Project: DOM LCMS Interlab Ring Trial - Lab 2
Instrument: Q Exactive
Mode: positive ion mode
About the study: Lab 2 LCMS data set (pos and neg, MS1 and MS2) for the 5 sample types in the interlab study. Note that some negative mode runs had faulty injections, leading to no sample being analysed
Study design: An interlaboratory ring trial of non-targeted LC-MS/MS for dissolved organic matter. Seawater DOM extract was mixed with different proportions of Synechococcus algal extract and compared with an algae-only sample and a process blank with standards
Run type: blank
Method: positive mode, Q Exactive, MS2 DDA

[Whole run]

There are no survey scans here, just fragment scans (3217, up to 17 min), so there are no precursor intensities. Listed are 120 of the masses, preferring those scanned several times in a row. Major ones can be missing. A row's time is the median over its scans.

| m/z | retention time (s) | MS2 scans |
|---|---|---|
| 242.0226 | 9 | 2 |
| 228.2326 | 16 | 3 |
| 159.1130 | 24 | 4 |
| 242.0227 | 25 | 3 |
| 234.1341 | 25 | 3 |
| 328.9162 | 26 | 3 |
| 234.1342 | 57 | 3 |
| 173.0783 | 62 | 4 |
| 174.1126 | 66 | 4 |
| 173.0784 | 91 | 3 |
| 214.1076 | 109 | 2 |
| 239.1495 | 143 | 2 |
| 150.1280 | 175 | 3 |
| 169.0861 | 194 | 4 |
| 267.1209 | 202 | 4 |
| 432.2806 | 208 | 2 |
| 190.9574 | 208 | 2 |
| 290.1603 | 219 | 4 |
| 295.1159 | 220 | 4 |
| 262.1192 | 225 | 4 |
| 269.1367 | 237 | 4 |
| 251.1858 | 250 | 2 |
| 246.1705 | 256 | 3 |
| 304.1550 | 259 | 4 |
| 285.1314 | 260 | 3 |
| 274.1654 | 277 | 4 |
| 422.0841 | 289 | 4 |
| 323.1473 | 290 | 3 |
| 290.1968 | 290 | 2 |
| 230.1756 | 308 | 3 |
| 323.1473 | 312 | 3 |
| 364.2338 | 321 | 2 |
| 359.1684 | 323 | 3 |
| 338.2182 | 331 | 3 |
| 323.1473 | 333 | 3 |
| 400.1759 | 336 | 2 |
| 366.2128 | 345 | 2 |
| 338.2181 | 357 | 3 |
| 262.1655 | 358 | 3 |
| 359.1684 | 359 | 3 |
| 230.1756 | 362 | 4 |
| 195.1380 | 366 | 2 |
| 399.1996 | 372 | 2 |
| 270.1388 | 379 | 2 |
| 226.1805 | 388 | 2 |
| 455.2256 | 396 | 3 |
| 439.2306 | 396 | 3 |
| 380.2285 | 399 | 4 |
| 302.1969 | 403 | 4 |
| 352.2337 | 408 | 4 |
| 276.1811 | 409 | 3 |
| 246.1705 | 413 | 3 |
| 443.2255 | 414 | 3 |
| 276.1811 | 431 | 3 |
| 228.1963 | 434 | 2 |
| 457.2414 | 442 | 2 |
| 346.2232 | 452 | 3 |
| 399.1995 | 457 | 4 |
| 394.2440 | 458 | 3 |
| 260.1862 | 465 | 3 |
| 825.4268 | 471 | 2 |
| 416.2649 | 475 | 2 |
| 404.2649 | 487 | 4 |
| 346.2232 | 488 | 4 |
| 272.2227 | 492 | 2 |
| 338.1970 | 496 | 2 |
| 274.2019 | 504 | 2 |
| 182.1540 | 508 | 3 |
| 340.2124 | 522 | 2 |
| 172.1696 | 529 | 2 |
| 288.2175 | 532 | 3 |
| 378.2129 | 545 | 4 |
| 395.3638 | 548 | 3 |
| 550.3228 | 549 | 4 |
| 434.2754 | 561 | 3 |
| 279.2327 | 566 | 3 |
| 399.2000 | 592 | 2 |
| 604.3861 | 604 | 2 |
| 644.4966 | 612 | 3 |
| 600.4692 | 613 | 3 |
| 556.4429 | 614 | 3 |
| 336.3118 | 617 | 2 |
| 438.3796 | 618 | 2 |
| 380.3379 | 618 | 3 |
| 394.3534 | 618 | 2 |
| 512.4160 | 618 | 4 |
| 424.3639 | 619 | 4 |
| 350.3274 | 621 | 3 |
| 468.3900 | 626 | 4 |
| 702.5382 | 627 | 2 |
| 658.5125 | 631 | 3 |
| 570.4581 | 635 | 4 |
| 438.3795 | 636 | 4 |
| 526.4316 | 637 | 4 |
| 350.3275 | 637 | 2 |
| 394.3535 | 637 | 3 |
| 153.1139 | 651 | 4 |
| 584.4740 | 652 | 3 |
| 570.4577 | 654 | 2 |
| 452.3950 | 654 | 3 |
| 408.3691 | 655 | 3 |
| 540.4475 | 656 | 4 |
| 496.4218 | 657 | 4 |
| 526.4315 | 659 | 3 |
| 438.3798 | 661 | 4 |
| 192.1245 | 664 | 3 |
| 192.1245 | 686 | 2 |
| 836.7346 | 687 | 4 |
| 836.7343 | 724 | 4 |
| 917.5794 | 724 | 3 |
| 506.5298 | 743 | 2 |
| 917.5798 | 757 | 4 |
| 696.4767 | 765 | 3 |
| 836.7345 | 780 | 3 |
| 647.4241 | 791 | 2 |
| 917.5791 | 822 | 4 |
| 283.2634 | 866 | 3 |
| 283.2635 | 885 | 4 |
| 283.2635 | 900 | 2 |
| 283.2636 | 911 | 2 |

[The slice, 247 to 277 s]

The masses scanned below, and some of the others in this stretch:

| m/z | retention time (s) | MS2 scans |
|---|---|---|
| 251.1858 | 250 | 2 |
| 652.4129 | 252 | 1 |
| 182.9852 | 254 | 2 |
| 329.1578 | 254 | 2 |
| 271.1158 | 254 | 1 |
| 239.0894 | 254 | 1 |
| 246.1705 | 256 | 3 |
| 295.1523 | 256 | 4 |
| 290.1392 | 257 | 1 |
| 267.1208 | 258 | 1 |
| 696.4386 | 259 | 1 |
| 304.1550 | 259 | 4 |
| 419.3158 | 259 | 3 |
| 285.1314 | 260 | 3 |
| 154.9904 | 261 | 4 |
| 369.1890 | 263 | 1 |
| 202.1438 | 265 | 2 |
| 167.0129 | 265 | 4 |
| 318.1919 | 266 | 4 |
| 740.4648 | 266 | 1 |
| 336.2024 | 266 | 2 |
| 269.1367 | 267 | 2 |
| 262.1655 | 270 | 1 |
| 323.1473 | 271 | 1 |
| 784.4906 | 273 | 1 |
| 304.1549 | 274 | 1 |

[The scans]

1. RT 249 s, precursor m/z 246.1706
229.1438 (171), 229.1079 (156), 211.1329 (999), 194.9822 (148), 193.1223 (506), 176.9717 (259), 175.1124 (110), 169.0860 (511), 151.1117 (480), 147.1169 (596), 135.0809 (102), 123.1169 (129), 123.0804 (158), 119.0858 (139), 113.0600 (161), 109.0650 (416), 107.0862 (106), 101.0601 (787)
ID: Composition C12H24NO4+; not identified further. (p = 1.00).
Peak assignments:
  m/z 101.0601 C5H9O2+
  m/z 107.0862 C8H11+
  m/z 109.0650 C7H9O+
  m/z 113.0600 C6H9O2+
  m/z 119.0858 C9H11+
  m/z 123.1169 C9H15+
  m/z 135.0809 C9H11O+
  m/z 147.1169 C11H15+
  m/z 151.1117 C10H15O+
  m/z 169.0860 C9H13O3+
  m/z 175.1124 C12H15O+
  m/z 193.1223 C12H17O2+
  m/z 211.1329 C12H19O3+
  m/z 229.1438 C12H21O4+

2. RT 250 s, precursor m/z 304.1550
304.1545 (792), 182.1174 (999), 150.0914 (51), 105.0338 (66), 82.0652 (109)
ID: [M+H]+, C17H21NO4, COC(=O)C1C(OC(=O)c2ccccc2)CC2CCC1N2C, Cocaine [level 2].
Peak assignments:
  m/z 82.0652 C5H8N+
  m/z 105.0338 C7H5O+ benzoyl
  m/z 150.0914 C9H12NO+
  m/z 182.1174 C10H16NO2+
  m/z 304.1545 C17H22NO4+ (precursor)

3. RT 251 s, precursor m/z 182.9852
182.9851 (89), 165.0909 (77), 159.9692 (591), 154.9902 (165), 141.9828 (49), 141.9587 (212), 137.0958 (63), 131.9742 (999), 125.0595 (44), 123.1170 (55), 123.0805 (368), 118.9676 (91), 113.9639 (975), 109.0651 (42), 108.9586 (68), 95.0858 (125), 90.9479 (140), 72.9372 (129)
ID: Precursor loses CO to 154.9902.

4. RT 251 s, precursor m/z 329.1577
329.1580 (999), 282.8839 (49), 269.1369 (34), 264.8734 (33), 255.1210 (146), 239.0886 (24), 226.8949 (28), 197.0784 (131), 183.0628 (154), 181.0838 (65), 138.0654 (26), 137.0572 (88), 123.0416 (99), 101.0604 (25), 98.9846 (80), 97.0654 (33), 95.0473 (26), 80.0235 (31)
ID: Likely formula C14H26O7 ([M+Na]+, ion C14H26NaO7+). (p = 0.75).
Peak assignments:
  m/z 95.0473 C4H8NaO+
  m/z 97.0654 C6H9O+
  m/z 101.0604 C5H9O2+
  m/z 123.0416 C5H8NaO2+
  m/z 137.0572 C6H10NaO2+
  m/z 181.0838 C8H14NaO3+
  m/z 183.0628 C7H12NaO4+
  m/z 197.0784 C8H14NaO4+
  m/z 239.0886 C10H16NaO5+
  m/z 255.1210 C11H20NaO5+
  m/z 269.1369 C12H22NaO5+
  m/z 329.1580 C14H26NaO7+ (precursor)

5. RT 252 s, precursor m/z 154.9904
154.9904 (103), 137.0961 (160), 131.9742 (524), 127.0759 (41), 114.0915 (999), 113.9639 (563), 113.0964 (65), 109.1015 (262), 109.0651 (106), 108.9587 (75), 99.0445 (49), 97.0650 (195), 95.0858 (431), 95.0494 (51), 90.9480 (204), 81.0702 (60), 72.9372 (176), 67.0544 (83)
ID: Reads as iron adduct ion (FeC4H7N2O+). (p = 0.92)

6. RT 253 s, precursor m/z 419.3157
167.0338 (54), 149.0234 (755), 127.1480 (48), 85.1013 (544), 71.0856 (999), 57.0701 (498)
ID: Composition C26H43O4+; not identified further. (p = 1.00).
Peak assignments:
  m/z 57.0701 C4H9+
  m/z 71.0856 C5H11+
  m/z 85.1013 C6H13+
  m/z 127.1480 C9H19+
  m/z 149.0234 C8H5O3+
  m/z 167.0338 C8H7O4+

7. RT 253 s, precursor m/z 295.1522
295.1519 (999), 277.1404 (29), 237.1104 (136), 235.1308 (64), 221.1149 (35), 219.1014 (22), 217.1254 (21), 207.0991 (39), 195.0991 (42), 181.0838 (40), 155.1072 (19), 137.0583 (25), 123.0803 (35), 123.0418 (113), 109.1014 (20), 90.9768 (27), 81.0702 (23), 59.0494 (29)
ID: Best ion formula, uncertain: C14H24NaO5+. (p = 0.73).
Peak assignments:
  m/z 59.0494 C3H7O+
  m/z 81.0702 C6H9+
  m/z 109.1014 C8H13+
  m/z 123.0418 C5H8NaO2+
  m/z 137.0583 C6H10NaO2+
  m/z 155.1072 C9H15O2+
  m/z 181.0838 C8H14NaO3+
  m/z 195.0991 C9H16NaO3+
  m/z 207.0991 C10H16NaO3+
  m/z 221.1149 C11H18NaO3+
  m/z 235.1308 C12H20NaO3+
  m/z 237.1104 C11H18NaO4+
  m/z 277.1404 C14H22NaO4+
  m/z 295.1519 C14H24NaO5+ (precursor)

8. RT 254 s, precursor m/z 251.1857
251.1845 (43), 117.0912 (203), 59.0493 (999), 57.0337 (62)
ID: [M+H]+ of C12H26O5; a weak lead is Tetrapropylene glycol, CC(O)COC(C)COC(C)COC(C)CO or something close to it. (p = 0.51). Class: Organooxygen compounds.
Peak assignments:
  m/z 57.0337 C3H5O+
  m/z 59.0493 C3H7O+
  m/z 117.0912 C6H13O2+
  m/z 251.1845 C12H27O5+ (precursor)
Chance of each structure for C12H26O5 [M+H]+:
  Tetrapropylene glycol, CC(O)COC(C)COC(C)COC(C)CO (0.33)
  CC(O)COCC(C)OC(C)COCC(C)O (0.07)
  1-[2-[2-(2-hydroxypropoxy)propoxy]propoxy]propan-2-ol, CC(O)COCC(C)OCC(C)OCC(C)O (0.06)
  3-[3-[3-(3-hydroxypropoxy)propoxy]propoxy]propan-1-ol, OCCCOCCCOCCCOCCCO (0.04)
  not listed (0.50)

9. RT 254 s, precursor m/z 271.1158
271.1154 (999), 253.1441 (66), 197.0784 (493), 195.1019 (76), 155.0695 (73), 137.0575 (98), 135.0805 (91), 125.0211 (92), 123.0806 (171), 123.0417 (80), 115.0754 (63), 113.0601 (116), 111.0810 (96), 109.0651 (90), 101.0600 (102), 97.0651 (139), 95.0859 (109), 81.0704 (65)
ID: Best ion formula, uncertain: C11H20NaO6+. This spectrum alone may not be enough to confirm it. (p = 0.69).
Peak assignments:
  m/z 81.0704 C6H9+
  m/z 95.0859 C7H11+
  m/z 97.0651 C6H9O+
  m/z 101.0600 C5H9O2+
  m/z 109.0651 C7H9O+
  m/z 111.0810 C7H11O+
  m/z 113.0601 C6H9O2+
  m/z 115.0754 C6H11O2+
  m/z 123.0417 C5H8NaO2+
  m/z 125.0211 C4H6NaO3+
  m/z 135.0805 C9H11O+
  m/z 137.0575 C6H10NaO2+
  m/z 155.0695 C8H11O3+
  m/z 195.1019 C11H15O3+
  m/z 197.0784 C8H14NaO4+
  m/z 271.1154 C11H20NaO6+ (precursor)

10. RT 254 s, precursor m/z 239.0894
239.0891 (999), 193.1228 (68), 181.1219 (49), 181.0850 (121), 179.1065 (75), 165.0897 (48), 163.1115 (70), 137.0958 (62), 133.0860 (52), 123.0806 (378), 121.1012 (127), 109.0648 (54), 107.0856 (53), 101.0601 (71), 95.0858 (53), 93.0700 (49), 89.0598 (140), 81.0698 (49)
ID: Best ion formula, uncertain: C10H16NaO5+. This spectrum alone may not be enough to confirm it. (p = 0.70).
Peak assignments:
  m/z 81.0698 C6H9+
  m/z 89.0598 C4H9O2+
  m/z 93.0700 C7H9+
  m/z 95.0858 C7H11+
  m/z 101.0601 C5H9O2+
  m/z 107.0856 C8H11+
  m/z 109.0648 C7H9O+
  m/z 133.0860 C6H13O3+
  m/z 165.0897 C8H14NaO2+
  m/z 239.0891 C10H16NaO5+ (precursor)

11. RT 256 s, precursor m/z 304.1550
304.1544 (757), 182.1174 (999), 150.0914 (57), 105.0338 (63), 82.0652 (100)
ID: [M+H]+ of Cocaine (C17H21NO4); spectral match. COC(=O)C1C(OC(=O)c2ccccc2)CC2CCC1N2C No standard was run, so an isomer is possible.
Peak assignments:
  m/z 82.0652 C5H8N+
  m/z 105.0338 C7H5O+ benzoyl
  m/z 150.0914 C9H12NO+
  m/z 182.1174 C10H16NO2+
  m/z 304.1544 C17H22NO4+ (precursor)

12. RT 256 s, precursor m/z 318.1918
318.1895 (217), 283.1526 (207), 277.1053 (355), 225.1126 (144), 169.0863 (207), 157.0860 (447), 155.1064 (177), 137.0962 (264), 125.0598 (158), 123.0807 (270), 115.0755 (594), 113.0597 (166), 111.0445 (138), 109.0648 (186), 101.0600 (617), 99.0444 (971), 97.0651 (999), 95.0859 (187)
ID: Likely formula C15H24O6 ([M+NH4]+, ion C15H28NO6+). (p = 0.87).
Peak assignments:
  m/z 95.0859 C7H11+
  m/z 97.0651 C6H9O+
  m/z 99.0444 C5H7O2+
  m/z 101.0600 C5H9O2+
  m/z 109.0648 C7H9O+
  m/z 111.0445 C6H7O2+
  m/z 113.0597 C6H9O2+
  m/z 115.0755 C6H11O2+
  m/z 125.0598 C7H9O2+
  m/z 155.1064 C9H15O2+
  m/z 157.0860 C8H13O3+
  m/z 169.0863 C9H13O3+
  m/z 225.1126 C12H17O4+
  m/z 318.1895 C15H28NO6+ (precursor)

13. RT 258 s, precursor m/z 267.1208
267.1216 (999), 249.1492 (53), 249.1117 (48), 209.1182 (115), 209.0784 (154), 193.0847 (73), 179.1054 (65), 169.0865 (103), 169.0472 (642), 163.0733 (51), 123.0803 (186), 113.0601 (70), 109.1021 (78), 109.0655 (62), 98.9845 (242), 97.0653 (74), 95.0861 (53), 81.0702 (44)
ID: Likely formula C12H20O5 ([M+Na]+, ion C12H20NaO5+). (p = 0.83).
Peak assignments:
  m/z 81.0702 C6H9+
  m/z 95.0861 C7H11+
  m/z 97.0653 C6H9O+
  m/z 109.0655 C7H9O+
  m/z 109.1021 C8H13+
  m/z 113.0601 C6H9O2+
  m/z 163.0733 C8H12NaO2+
  m/z 169.0472 C6H10NaO4+
  m/z 169.0865 C9H13O3+
  m/z 179.1054 C9H16NaO2+
  m/z 193.0847 C9H14NaO3+
  m/z 209.0784 C9H14NaO4+
  m/z 209.1182 C12H17O3+
  m/z 267.1216 C12H20NaO5+ (precursor)

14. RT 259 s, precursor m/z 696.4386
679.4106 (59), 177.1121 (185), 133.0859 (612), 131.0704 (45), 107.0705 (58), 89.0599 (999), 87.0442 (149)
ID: [M+NH4]+ of C30H62O16, probably HO-PEG15-OH, OCCOCCOCCOCCOCCOCCOCCOCCOCCOCCOCCOCCOCCOCCOCCO. (p = 0.89).
Peak assignments:
  m/z 87.0442 C4H7O2+
  m/z 89.0599 C4H9O2+
  m/z 107.0705 C4H11O3+
  m/z 131.0704 C6H11O3+
  m/z 133.0859 C6H13O3+
  m/z 177.1121 C8H17O4+
  m/z 679.4106 C30H63O16+
Chance of each structure for C30H62O16 [M+NH4]+:
  HO-PEG15-OH, OCCOCCOCCOCCOCCOCCOCCOCCOCCOCCOCCOCCOCCOCCOCCO (0.89)
  not listed (0.11)

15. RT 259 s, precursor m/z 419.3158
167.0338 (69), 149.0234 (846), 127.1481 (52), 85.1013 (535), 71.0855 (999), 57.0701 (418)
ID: Composition C26H43O4+; not identified further. (p = 1.00). Class: Benzene and substituted derivatives.
Peak assignments:
  m/z 57.0701 C4H9+
  m/z 71.0855 C5H11+
  m/z 85.1013 C6H13+
  m/z 127.1481 C9H19+
  m/z 149.0234 C8H5O3+
  m/z 167.0338 C8H7O4+

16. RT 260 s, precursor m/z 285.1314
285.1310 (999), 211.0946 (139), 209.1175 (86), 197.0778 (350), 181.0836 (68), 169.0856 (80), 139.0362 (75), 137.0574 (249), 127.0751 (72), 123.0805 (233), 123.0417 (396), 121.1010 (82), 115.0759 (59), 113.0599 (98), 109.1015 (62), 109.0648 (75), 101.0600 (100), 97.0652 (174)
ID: Composition C12H22NaO6+; not identified further. (p = 0.92).
Peak assignments:
  m/z 97.0652 C6H9O+
  m/z 101.0600 C5H9O2+
  m/z 109.0648 C7H9O+
  m/z 109.1015 C8H13+
  m/z 113.0599 C6H9O2+
  m/z 115.0759 C6H11O2+
  m/z 123.0417 C5H8NaO2+
  m/z 127.0751 C7H11O2+
  m/z 137.0574 C6H10NaO2+
  m/z 139.0362 C5H8NaO3+
  m/z 169.0856 C9H13O3+
  m/z 181.0836 C8H14NaO3+
  m/z 197.0778 C8H14NaO4+
  m/z 209.1175 C12H17O3+
  m/z 211.0946 C9H16NaO4+
  m/z 285.1310 C12H22NaO6+ (precursor)

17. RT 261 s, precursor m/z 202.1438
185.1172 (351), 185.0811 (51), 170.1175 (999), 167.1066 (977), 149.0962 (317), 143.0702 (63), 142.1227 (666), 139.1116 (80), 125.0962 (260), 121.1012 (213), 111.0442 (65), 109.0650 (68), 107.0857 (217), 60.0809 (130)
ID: Composition C10H20NO3+; not identified further. (p = 1.00).
Peak assignments:
  m/z 60.0809 C3H10N+
  m/z 107.0857 C8H11+
  m/z 109.0650 C7H9O+
  m/z 111.0442 C6H7O2+
  m/z 125.0962 C8H13O+
  m/z 139.1116 C9H15O+
  m/z 142.1227 C8H16NO+
  m/z 143.0702 C7H11O3+
  m/z 149.0962 C10H13O+
  m/z 167.1066 C10H15O2+
  m/z 170.1175 C9H16NO2+
  m/z 185.1172 C10H17O3+

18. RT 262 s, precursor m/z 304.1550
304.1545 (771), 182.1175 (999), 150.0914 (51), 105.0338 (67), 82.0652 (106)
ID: [M+H]+ of Cocaine (C17H21NO4); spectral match. COC(=O)C1C(OC(=O)c2ccccc2)CC2CCC1N2C No standard was run, so an isomer is possible.
Peak assignments:
  m/z 82.0652 C5H8N+
  m/z 105.0338 C7H5O+ benzoyl
  m/z 150.0914 C9H12NO+
  m/z 182.1175 C10H16NO2+
  m/z 304.1545 C17H22NO4+ (precursor)

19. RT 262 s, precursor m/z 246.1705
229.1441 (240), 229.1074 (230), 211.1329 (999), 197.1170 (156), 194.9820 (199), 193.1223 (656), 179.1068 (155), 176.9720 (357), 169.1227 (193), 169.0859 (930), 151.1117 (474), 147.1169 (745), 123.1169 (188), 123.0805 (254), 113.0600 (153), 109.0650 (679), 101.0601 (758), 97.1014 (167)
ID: Composition C12H24NO4+; not identified further. (p = 1.00).
Peak assignments:
  m/z 97.1014 C7H13+
  m/z 101.0601 C5H9O2+
  m/z 109.0650 C7H9O+
  m/z 113.0600 C6H9O2+
  m/z 123.1169 C9H15+
  m/z 147.1169 C11H15+
  m/z 151.1117 C10H15O+
  m/z 169.0859 C9H13O3+
  m/z 169.1227 C10H17O2+
  m/z 179.1068 C11H15O2+
  m/z 193.1223 C12H17O2+
  m/z 197.1170 C11H17O3+
  m/z 211.1329 C12H19O3+
  m/z 229.1441 C12H21O4+

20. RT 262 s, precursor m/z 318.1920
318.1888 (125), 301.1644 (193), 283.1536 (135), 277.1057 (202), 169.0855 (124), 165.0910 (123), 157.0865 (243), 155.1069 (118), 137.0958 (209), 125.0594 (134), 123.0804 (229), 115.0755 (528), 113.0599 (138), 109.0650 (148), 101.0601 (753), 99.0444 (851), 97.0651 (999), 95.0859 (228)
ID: Composition C15H28NO6+; not identified further. (p = 0.98).
Peak assignments:
  m/z 95.0859 C7H11+
  m/z 97.0651 C6H9O+
  m/z 99.0444 C5H7O2+
  m/z 101.0601 C5H9O2+
  m/z 109.0650 C7H9O+
  m/z 113.0599 C6H9O2+
  m/z 115.0755 C6H11O2+
  m/z 125.0594 C7H9O2+
  m/z 155.1069 C9H15O2+
  m/z 157.0865 C8H13O3+
  m/z 165.0910 C10H13O2+
  m/z 169.0855 C9H13O3+
  m/z 283.1536 C15H23O5+
  m/z 301.1644 C15H25O6+
  m/z 318.1888 C15H28NO6+ (precursor)

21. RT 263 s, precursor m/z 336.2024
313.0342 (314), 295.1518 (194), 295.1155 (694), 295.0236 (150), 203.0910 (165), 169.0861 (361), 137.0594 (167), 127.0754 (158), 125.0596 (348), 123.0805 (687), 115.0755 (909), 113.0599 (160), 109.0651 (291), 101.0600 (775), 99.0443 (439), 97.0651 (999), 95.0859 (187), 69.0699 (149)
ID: Likely formula C15H26O7 ([M+NH4]+, ion C15H30NO7+). (p = 0.87).
Peak assignments:
  m/z 69.0699 C5H9+
  m/z 95.0859 C7H11+
  m/z 97.0651 C6H9O+
  m/z 99.0443 C5H7O2+
  m/z 101.0600 C5H9O2+
  m/z 109.0651 C7H9O+
  m/z 113.0599 C6H9O2+
  m/z 115.0755 C6H11O2+
  m/z 125.0596 C7H9O2+
  m/z 127.0754 C7H11O2+
  m/z 137.0594 C8H9O2+
  m/z 169.0861 C9H13O3+
  m/z 203.0910 C9H15O5+

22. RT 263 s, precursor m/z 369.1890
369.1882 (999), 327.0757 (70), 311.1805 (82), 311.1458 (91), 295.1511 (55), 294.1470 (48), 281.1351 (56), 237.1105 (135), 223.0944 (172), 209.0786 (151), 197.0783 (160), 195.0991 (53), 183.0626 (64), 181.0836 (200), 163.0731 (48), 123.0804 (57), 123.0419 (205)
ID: Likely formula C17H30O7 ([M+Na]+, ion C17H30NaO7+). (p = 0.77).
Peak assignments:
  m/z 123.0419 C5H8NaO2+
  m/z 163.0731 C8H12NaO2+
  m/z 181.0836 C8H14NaO3+
  m/z 183.0626 C7H12NaO4+
  m/z 195.0991 C9H16NaO3+
  m/z 197.0783 C8H14NaO4+
  m/z 209.0786 C9H14NaO4+
  m/z 223.0944 C10H16NaO4+
  m/z 237.1105 C11H18NaO4+
  m/z 281.1351 C13H22NaO5+
  m/z 295.1511 C14H24NaO5+
  m/z 311.1458 C14H24NaO6+
  m/z 369.1882 C17H30NaO7+ (precursor)

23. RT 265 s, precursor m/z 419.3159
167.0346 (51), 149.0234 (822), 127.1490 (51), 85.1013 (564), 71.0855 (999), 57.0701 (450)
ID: Composition C26H43O4+; not identified further. (p = 1.00). Class: Benzene and substituted derivatives.
Peak assignments:
  m/z 57.0701 C4H9+
  m/z 71.0855 C5H11+
  m/z 85.1013 C6H13+
  m/z 127.1490 C9H19+
  m/z 149.0234 C8H5O3+
  m/z 167.0346 C8H7O4+

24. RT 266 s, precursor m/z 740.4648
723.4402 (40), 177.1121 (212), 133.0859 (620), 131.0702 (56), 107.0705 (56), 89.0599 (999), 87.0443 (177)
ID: [M+NH4]+ of C32H66O17, probably HO-PEG16-OH, OCCOCCOCCOCCOCCOCCOCCOCCOCCOCCOCCOCCOCCOCCOCCOCCO. (p = 0.84). Class: Organooxygen compounds.
Peak assignments:
  m/z 87.0443 C4H7O2+
  m/z 89.0599 C4H9O2+
  m/z 107.0705 C4H11O3+
  m/z 131.0702 C6H11O3+
  m/z 133.0859 C6H13O3+
  m/z 177.1121 C8H17O4+
  m/z 723.4402 C32H67O17+
Chance of each structure for C32H66O17 [M+NH4]+:
  HO-PEG16-OH, OCCOCCOCCOCCOCCOCCOCCOCCOCCOCCOCCOCCOCCOCCOCCOCCO (0.84)
  not listed (0.16)

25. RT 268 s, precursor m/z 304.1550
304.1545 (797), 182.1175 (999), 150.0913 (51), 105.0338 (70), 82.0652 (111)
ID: Putatively Cocaine (C17H21NO4, [M+H]+): COC(=O)C1C(OC(=O)c2ccccc2)CC2CCC1N2C No standard was run, so an isomer is possible.
Peak assignments:
  m/z 82.0652 C5H8N+
  m/z 105.0338 C7H5O+ benzoyl
  m/z 150.0913 C9H12NO+
  m/z 182.1175 C10H16NO2+
  m/z 304.1545 C17H22NO4+ (precursor)

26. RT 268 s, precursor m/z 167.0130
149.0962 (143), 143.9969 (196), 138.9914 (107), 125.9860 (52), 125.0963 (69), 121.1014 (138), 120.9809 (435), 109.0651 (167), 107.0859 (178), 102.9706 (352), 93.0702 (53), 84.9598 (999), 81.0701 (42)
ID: Reads as inorganic or metal-containing ion. (p = 0.80)

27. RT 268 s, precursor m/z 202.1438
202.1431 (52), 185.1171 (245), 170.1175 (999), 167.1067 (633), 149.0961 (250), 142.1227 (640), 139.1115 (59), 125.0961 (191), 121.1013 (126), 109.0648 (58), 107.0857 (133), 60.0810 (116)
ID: Composition C10H20NO3+; not identified further. This scan alone may not settle the call. (p = 0.96).
Peak assignments:
  m/z 60.0810 C3H10N+
  m/z 107.0857 C8H11+
  m/z 109.0648 C7H9O+
  m/z 125.0961 C8H13O+
  m/z 139.1115 C9H15O+
  m/z 142.1227 C8H16NO+
  m/z 149.0961 C10H13O+
  m/z 167.1067 C10H15O2+
  m/z 170.1175 C9H16NO2+
  m/z 185.1171 C10H17O3+
  m/z 202.1431 C10H20NO3+ (precursor)

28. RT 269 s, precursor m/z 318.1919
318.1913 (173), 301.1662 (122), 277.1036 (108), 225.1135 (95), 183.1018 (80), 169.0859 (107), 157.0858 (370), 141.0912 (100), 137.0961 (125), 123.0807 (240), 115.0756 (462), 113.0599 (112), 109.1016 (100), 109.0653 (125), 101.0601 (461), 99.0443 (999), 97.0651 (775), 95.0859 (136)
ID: Composition C15H28NO6+; not identified further. (p = 0.98).
Peak assignments:
  m/z 95.0859 C7H11+
  m/z 97.0651 C6H9O+
  m/z 99.0443 C5H7O2+
  m/z 101.0601 C5H9O2+
  m/z 109.0653 C7H9O+
  m/z 109.1016 C8H13+
  m/z 113.0599 C6H9O2+
  m/z 115.0756 C6H11O2+
  m/z 141.0912 C8H13O2+
  m/z 157.0858 C8H13O3+
  m/z 169.0859 C9H13O3+
  m/z 183.1018 C10H15O3+
  m/z 301.1662 C15H25O6+
  m/z 318.1913 C15H28NO6+ (precursor)

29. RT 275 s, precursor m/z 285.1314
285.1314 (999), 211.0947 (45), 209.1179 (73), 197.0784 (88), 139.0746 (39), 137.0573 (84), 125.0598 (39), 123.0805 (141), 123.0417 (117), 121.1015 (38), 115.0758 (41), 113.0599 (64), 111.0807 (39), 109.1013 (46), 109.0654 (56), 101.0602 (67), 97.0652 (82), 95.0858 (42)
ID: Best ion formula, uncertain: C12H22NaO6+. (p = 0.60).
Peak assignments:
  m/z 95.0858 C7H11+
  m/z 97.0652 C6H9O+
  m/z 101.0602 C5H9O2+
  m/z 109.0654 C7H9O+
  m/z 109.1013 C8H13+
  m/z 111.0807 C7H11O+
  m/z 113.0599 C6H9O2+
  m/z 115.0758 C6H11O2+
  m/z 123.0417 C5H8NaO2+
  m/z 125.0598 C7H9O2+
  m/z 137.0573 C6H10NaO2+
  m/z 139.0746 C8H11O2+
  m/z 197.0784 C8H14NaO4+
  m/z 209.1179 C12H17O3+
  m/z 211.0947 C9H16NaO4+
  m/z 285.1314 C12H22NaO6+ (precursor)

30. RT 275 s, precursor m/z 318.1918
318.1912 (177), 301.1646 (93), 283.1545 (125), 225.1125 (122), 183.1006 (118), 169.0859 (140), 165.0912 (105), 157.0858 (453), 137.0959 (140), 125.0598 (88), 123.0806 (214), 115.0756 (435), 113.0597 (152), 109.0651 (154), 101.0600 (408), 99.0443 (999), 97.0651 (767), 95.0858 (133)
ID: Composition C15H28NO6+; not identified further. (p = 0.98).
Peak assignments:
  m/z 95.0858 C7H11+
  m/z 97.0651 C6H9O+
  m/z 99.0443 C5H7O2+
  m/z 101.0600 C5H9O2+
  m/z 109.0651 C7H9O+
  m/z 113.0597 C6H9O2+
  m/z 115.0756 C6H11O2+
  m/z 125.0598 C7H9O2+
  m/z 157.0858 C8H13O3+
  m/z 165.0912 C10H13O2+
  m/z 169.0859 C9H13O3+
  m/z 225.1125 C12H17O4+
  m/z 283.1545 C15H23O5+
  m/z 301.1646 C15H25O6+
  m/z 318.1912 C15H28NO6+ (precursor)

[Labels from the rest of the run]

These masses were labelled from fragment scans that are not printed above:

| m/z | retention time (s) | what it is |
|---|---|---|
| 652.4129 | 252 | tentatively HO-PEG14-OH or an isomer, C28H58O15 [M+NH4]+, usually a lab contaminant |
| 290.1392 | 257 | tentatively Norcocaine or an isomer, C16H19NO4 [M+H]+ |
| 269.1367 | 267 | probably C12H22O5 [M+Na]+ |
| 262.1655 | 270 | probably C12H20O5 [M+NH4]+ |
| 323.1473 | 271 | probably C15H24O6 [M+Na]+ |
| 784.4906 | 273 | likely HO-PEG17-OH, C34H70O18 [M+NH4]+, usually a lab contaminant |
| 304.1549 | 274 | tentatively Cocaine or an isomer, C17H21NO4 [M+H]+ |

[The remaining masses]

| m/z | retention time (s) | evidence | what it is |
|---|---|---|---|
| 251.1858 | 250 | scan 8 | tentatively Tetrapropylene glycol or an isomer, C12H26O5 [M+H]+, usually a lab contaminant |
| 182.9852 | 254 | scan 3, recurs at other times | unassigned (perhaps background, or a peak's tail) |
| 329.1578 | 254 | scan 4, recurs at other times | probably C14H26O7 [M+Na]+ (perhaps background, or a peak's tail) |
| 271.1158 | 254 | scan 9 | tentatively C11H20NaO6+ |
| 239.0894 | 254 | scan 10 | tentatively C10H16NaO5+ |
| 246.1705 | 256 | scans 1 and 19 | C12H24NO4+ |
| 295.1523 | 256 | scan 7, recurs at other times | tentatively C14H24NaO5+ (perhaps background, or a peak's tail) |
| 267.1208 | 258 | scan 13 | probably C12H20O5 [M+Na]+ |
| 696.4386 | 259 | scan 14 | likely HO-PEG15-OH, C30H62O16 [M+NH4]+, usually a lab contaminant |
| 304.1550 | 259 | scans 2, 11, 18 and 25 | putatively Cocaine, C17H21NO4 [M+H]+ |
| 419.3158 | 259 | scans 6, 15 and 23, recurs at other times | C26H43O4+ (perhaps background, or a peak's tail) |
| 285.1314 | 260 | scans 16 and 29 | C12H22NaO6+ |
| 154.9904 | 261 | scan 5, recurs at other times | probably an iron adduct ion (perhaps background, or a peak's tail) |
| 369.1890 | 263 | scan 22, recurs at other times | probably C17H30O7 [M+Na]+ (perhaps background, or a peak's tail) |
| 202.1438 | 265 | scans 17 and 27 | C10H20NO3+ |
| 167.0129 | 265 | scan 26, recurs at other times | probably an inorganic or metal-containing ion (perhaps background, or a peak's tail) |
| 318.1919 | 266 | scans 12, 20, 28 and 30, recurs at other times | probably C15H24O6 [M+NH4]+ (perhaps background, or a peak's tail) |
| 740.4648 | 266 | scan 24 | likely HO-PEG16-OH, C32H66O17 [M+NH4]+, usually a lab contaminant |
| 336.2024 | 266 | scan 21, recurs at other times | probably C15H26O7 [M+NH4]+ (perhaps background, or a peak's tail) |